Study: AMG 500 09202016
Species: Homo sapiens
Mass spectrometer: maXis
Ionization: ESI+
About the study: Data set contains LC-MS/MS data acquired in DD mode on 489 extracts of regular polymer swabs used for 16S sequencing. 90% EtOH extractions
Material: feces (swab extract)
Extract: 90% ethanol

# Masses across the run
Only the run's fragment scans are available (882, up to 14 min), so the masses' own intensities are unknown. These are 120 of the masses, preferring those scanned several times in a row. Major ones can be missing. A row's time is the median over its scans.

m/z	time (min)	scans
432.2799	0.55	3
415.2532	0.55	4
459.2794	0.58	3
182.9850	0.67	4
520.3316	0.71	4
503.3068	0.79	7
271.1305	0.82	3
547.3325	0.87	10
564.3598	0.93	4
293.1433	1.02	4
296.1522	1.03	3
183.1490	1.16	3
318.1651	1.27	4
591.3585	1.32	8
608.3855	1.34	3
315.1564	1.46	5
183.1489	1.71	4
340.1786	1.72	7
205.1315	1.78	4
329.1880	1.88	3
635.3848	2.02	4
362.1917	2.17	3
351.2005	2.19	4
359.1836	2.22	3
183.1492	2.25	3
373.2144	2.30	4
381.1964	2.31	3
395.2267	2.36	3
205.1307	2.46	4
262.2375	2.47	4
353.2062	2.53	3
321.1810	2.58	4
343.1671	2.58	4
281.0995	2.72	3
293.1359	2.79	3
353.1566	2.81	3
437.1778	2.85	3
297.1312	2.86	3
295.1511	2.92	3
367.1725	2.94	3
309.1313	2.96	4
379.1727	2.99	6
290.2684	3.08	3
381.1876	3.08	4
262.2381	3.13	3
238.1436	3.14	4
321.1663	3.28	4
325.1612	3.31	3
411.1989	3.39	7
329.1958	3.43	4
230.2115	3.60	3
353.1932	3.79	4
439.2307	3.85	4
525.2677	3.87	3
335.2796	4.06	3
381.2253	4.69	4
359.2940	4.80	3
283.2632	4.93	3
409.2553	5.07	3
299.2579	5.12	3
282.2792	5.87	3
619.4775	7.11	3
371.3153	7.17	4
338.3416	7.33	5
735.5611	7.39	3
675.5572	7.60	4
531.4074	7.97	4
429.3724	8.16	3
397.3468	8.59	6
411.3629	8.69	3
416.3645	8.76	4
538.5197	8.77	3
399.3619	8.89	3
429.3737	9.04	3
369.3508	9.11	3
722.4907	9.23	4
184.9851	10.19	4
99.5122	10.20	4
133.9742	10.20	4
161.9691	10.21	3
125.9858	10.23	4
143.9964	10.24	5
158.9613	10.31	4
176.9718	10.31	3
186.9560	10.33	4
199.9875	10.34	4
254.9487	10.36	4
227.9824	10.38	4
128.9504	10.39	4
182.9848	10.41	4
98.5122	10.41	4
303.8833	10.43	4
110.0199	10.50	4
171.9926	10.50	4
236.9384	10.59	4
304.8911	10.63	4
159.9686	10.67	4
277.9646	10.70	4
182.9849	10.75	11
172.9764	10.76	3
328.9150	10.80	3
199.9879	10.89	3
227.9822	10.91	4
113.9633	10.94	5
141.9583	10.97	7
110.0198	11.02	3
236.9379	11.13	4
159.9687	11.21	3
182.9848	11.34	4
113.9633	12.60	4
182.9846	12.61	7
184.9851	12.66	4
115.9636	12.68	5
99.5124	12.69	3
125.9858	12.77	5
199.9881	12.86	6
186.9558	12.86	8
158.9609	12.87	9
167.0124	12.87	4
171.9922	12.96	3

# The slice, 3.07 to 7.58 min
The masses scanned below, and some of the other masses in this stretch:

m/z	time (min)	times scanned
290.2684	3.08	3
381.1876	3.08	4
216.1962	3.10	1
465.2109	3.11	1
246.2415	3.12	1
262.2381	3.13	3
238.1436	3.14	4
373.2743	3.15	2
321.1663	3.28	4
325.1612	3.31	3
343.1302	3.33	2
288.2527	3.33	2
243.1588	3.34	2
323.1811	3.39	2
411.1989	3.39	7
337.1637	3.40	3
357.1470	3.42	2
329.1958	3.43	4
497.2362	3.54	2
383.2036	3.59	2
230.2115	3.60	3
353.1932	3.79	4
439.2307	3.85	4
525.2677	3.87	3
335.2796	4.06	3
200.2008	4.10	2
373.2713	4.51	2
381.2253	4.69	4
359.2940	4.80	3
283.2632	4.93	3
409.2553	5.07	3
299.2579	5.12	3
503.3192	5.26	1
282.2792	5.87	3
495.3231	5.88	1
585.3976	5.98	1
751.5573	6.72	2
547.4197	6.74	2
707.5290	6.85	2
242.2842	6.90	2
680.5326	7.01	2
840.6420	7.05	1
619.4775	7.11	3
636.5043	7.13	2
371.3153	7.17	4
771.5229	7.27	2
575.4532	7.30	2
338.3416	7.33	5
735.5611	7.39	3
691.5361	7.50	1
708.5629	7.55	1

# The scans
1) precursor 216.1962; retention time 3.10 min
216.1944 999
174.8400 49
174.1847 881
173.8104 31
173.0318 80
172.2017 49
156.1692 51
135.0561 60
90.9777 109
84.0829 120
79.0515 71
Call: C12H26NO2+; most likely C12H25NO2 as [M+H]+. No structure assigned. A better scan would help confirm this. Confidence 0.87.
Annotated peaks:
  m/z 174.1847 C10H24NO+ (loss of C2H2O)
  m/z 216.1944 C12H26NO2+ (precursor)
Ranked candidates for C12H25NO2 [M+H]+:
  CC(=O)NCCCCCCCCCCO (in silico), p=0.12
  CCCCCCCCN(CCO)C(C)=O (in silico), p=0.03
  other, p=0.85

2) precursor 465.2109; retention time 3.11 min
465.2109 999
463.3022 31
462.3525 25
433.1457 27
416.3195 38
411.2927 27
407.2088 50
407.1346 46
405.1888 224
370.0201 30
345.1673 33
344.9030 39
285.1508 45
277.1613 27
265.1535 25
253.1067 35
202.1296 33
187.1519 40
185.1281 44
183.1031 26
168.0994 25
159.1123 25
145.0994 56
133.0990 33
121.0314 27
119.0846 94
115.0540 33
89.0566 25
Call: Ion formula C22H34NaO9+; adduct and structure open. A better scan would help confirm this.

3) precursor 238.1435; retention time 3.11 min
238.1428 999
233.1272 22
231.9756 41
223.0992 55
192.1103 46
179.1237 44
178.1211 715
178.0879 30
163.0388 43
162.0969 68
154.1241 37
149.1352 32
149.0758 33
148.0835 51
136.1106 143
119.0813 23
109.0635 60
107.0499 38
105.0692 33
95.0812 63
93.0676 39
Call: Ion formula C13H20NO3+; adduct and structure open. A better scan would help confirm this.

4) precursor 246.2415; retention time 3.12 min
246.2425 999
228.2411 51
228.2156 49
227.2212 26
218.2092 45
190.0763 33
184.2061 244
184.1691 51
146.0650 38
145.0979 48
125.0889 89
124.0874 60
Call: Ion formula C14H32NO2+; adduct and structure open. A better scan would help confirm this.

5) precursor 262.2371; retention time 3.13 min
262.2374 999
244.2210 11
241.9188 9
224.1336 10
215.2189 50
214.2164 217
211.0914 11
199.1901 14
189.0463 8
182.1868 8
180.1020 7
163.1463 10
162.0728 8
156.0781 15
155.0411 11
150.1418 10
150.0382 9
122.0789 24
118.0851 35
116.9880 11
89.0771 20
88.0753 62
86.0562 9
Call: C14H32NO3+; most likely C14H31NO3 as [M+H]+. No structure assigned. A better scan would help confirm this. Confidence 0.76.
Annotated peaks:
  m/z 88.0753 C4H10NO+
  m/z 118.0851 C5H12NO2+
  m/z 214.2164 C13H28NO+ (loss of CH4O2)
  m/z 262.2374 C14H32NO3+ (precursor)

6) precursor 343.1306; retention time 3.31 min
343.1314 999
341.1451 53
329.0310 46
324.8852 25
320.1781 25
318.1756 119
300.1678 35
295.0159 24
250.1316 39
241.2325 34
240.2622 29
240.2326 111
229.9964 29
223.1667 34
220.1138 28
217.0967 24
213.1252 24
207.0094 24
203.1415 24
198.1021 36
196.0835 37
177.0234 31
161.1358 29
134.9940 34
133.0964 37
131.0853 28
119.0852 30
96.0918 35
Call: Small ions: 133.0964 C5H13N2O2+, 131.0853 C10H11+, 119.0852 C9H11+.

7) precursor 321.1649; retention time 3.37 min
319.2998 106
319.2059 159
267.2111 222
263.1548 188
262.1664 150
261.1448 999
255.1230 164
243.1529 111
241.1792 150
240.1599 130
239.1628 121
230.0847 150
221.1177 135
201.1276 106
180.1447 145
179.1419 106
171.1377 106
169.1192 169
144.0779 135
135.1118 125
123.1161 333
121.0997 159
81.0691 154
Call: Precursor loses C2H8NO4P to 180.1447. Small ions: 135.1118 C5H15N2O2+, 123.1161 C9H15+, 81.0691 C6H9+. Formula candidates: C13H25N2O7+ 0.09.

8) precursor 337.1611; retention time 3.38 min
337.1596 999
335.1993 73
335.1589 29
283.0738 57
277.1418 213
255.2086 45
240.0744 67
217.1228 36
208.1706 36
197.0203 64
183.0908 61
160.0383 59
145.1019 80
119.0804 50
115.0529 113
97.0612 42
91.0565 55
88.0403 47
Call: Tentative composition C16H26NaO6+. A better scan would help confirm this.

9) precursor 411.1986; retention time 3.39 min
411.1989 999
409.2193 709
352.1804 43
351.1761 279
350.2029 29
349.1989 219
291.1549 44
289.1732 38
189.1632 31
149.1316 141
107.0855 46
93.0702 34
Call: C19H32NaO8+; most likely C19H32O8 as [M+Na]+. No structure assigned.

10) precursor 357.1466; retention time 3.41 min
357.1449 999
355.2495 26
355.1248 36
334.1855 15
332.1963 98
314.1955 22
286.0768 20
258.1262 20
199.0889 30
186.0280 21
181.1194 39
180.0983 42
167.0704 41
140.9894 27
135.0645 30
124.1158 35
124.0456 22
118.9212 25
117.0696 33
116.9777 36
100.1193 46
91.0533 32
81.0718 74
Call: Small ions: 167.0704 C9H11O3+, 117.0696 C9H9+, 91.0533 C7H7+.

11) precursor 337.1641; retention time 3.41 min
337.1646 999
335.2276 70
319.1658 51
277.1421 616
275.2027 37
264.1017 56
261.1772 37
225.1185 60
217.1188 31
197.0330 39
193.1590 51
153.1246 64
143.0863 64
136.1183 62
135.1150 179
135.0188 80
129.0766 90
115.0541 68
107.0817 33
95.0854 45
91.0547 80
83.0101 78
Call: Tentative composition C18H25O6+. Confidence 0.55.
Annotated peaks:
  m/z 91.0547 C7H7+
  m/z 95.0854 C7H11+
  m/z 115.0541 C9H7+
  m/z 193.1590 C13H21O+
  m/z 277.1421 C16H21O4+ (loss of C2H4O2)
  m/z 337.1646 C18H25O6+ (precursor)

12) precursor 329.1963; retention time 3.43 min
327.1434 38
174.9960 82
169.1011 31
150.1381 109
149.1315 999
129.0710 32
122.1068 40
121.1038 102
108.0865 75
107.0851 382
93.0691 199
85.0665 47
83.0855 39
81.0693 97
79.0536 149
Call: C17H29O6+; most likely C17H28O6 as [M+H]+. No structure assigned. Confidence 0.86. Class: Carboxylic acids and derivatives.
Annotated peaks:
  m/z 79.0536 C6H7+
  m/z 81.0693 C6H9+
  m/z 93.0691 C7H9+
  m/z 107.0851 C8H11+
  m/z 149.1315 C11H17+

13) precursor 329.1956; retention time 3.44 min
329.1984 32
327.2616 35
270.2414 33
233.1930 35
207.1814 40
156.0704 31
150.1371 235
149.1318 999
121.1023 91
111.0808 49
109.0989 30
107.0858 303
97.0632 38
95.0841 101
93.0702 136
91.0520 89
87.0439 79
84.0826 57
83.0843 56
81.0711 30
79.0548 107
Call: C17H29O6+; most likely C17H28O6 as [M+H]+. No structure assigned. A better scan would help confirm this. Confidence 0.88.
Annotated peaks:
  m/z 79.0548 C6H7+
  m/z 87.0439 C4H7O2+
  m/z 93.0702 C7H9+
  m/z 107.0858 C8H11+
  m/z 111.0808 C7H11O+
  m/z 149.1318 C11H17+
  m/z 329.1984 C17H29O6+ (precursor)

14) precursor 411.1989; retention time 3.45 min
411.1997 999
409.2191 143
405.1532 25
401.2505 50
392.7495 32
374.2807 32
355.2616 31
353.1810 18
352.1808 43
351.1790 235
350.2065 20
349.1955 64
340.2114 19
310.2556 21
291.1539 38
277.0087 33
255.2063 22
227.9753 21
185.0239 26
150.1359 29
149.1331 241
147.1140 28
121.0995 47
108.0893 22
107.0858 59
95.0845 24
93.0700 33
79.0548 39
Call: Tentative composition C19H32NaO8+. A better scan would help confirm this. Confidence 0.87.
Annotated peaks:
  m/z 79.0548 C6H7+
  m/z 93.0700 C7H9+
  m/z 95.0845 C7H11+
  m/z 107.0858 C8H11+
  m/z 149.1331 C11H17+
  m/z 351.1790 C19H27O6+
  m/z 411.1997 C19H32NaO8+ (precursor)

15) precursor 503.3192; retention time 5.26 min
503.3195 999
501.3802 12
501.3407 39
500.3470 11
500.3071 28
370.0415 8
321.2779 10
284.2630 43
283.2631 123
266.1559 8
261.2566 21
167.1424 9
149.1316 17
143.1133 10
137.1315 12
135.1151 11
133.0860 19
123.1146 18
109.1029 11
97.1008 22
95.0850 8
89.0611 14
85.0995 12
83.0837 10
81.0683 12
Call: Small ions: 149.1316 C11H17+, 137.1315 C10H17+, 133.0860 C6H13O3+, 97.1008 C7H13+, 95.0850 C7H11+.

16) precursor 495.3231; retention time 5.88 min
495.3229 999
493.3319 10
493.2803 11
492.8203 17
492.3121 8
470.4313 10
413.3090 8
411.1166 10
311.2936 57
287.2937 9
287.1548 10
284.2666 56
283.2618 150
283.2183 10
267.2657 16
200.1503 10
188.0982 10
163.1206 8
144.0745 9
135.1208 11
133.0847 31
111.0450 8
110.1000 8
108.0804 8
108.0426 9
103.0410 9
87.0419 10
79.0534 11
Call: Small ions: 108.0804 C7H10N+, 79.0534 C6H7+.

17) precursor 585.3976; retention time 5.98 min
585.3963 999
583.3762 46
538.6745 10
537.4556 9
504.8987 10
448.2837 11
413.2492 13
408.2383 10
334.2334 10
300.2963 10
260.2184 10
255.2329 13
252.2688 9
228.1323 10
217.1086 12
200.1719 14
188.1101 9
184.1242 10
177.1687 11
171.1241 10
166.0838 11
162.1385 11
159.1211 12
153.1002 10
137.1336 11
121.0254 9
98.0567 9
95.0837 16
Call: Unassigned.

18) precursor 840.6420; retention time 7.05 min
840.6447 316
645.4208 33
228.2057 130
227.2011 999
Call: [M+NH4]+ of C44H86O13; probably CCCCCCCCCCCC(=O)OCCOCCOCCOCCOCCOCCOCCOCCOCCOCCOC(=O)CCCCCCCCCCC or a near isomer. Confidence 0.79.
Annotated peaks:
  m/z 227.2011 C14H27O2+
  m/z 840.6447 C44H90NO13+ (precursor)

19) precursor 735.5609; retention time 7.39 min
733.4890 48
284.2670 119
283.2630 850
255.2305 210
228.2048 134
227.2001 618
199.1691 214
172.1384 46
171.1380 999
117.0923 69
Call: Tentatively CCCCCCCCCCCCCCCC(=O)OCCOCCOCCOCCOCCOCCOCCOCCOC(=O)CCCCCCC or a related isomer (C40H78O11, [M+H]+). Confidence 0.60.
Annotated peaks:
  m/z 171.1380 C10H19O2+
  m/z 199.1691 C12H23O2+
  m/z 227.2001 C14H27O2+
  m/z 255.2305 C16H31O2+
  m/z 283.2630 C18H35O2+

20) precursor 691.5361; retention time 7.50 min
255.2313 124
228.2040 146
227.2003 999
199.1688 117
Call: Tentative composition C38H75O10+. This ion alone may not settle the call. Confidence 0.66.
Annotated peaks:
  m/z 199.1688 C12H23O2+
  m/z 227.2003 C14H27O2+
  m/z 255.2313 C16H31O2+

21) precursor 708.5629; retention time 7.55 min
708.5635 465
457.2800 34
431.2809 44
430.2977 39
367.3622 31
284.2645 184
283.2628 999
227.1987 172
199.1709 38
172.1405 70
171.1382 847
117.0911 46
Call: Tentatively CCCCCCCCCCCC(=O)OCCOCCOCCOCCOCCOCCOCCOC(=O)CCCCCCCCCCC or a related isomer (C38H74O10, [M+NH4]+). A better scan would help confirm this. Confidence 0.62.
Annotated peaks:
  m/z 117.0911 C6H13O2+
  m/z 171.1382 C10H19O2+
  m/z 283.2628 C18H35O2+
  m/z 708.5635 C38H78NO10+ (precursor)

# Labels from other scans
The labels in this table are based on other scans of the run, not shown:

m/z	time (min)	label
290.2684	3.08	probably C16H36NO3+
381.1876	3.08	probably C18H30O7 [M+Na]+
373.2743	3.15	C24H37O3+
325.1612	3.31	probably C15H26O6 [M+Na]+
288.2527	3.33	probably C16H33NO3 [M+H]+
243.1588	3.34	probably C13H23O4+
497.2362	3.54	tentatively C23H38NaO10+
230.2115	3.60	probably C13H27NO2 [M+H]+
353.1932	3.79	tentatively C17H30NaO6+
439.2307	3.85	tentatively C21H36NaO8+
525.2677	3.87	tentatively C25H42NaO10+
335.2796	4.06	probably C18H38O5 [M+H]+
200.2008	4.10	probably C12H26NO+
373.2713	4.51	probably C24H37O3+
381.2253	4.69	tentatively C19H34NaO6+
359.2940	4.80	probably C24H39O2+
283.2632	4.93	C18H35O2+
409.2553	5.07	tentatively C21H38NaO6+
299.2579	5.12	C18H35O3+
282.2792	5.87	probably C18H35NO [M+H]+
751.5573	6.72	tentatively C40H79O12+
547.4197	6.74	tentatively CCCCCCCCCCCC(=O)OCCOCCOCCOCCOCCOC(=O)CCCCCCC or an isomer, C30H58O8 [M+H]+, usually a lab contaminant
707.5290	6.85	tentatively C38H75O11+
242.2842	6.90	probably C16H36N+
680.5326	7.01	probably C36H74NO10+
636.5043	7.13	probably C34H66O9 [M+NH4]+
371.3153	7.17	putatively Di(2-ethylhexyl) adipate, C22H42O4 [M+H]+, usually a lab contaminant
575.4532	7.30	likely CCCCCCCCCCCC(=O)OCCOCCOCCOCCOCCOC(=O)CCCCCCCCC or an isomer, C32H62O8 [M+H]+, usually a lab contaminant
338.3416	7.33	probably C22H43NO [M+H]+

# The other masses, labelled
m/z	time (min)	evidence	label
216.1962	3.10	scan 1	probably C12H25NO2 [M+H]+
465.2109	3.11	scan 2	probably C22H34NaO9+
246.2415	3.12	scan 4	probably C14H32NO2+
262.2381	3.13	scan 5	probably C14H31NO3 [M+H]+
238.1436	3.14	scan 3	probably C13H20NO3+
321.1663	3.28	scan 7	no label
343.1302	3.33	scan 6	no label
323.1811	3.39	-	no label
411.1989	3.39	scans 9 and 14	probably C19H32O8 [M+Na]+
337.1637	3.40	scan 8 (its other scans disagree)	tentatively C16H26NaO6+
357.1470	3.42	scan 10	no label
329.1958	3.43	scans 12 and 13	probably C17H28O6 [M+H]+
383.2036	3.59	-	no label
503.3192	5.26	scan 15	no label
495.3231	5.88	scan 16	no label
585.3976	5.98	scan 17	no label
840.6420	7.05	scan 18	likely CCCCCCCCCCCC(=O)OCCOCCOCCOCCOCCOCCOCCOCCOCCOCCOC(=O)CCCCCCCCCCC or an isomer, C44H86O13 [M+NH4]+, usually a lab contaminant
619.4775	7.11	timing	probably [M+H]+ of the molecule that gives 636.5043 (C34H66O9)
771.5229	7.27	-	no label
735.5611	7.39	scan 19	tentatively CCCCCCCCCCCCCCCC(=O)OCCOCCOCCOCCOCCOCCOCCOCCOC(=O)CCCCCCC or an isomer, C40H78O11 [M+H]+, usually a lab contaminant
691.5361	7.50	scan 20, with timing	probably [M+H]+ of the molecule that gives 708.5629 (C38H74O10), usually a lab contaminant
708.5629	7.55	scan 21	tentatively CCCCCCCCCCCC(=O)OCCOCCOCCOCCOCCOCCOCCOC(=O)CCCCCCCCCCC or an isomer, C38H74O10 [M+NH4]+, usually a lab contaminant

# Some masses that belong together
- At 7.13 min, 2 masses probably come from one molecule, C34H66O9: 636.5043 [M+NH4]+ and 619.4775 [M+H]+.
- At 7.55 min, 2 masses probably come from one molecule, tentatively CCCCCCCCCCCC(=O)OCCOCCOCCOCCOCCOCCOCCOC(=O)CCCCCCCCCCC or an isomer (C38H74O10), usually a lab contaminant: 708.5629 [M+NH4]+ and 691.5361 [M+H]+.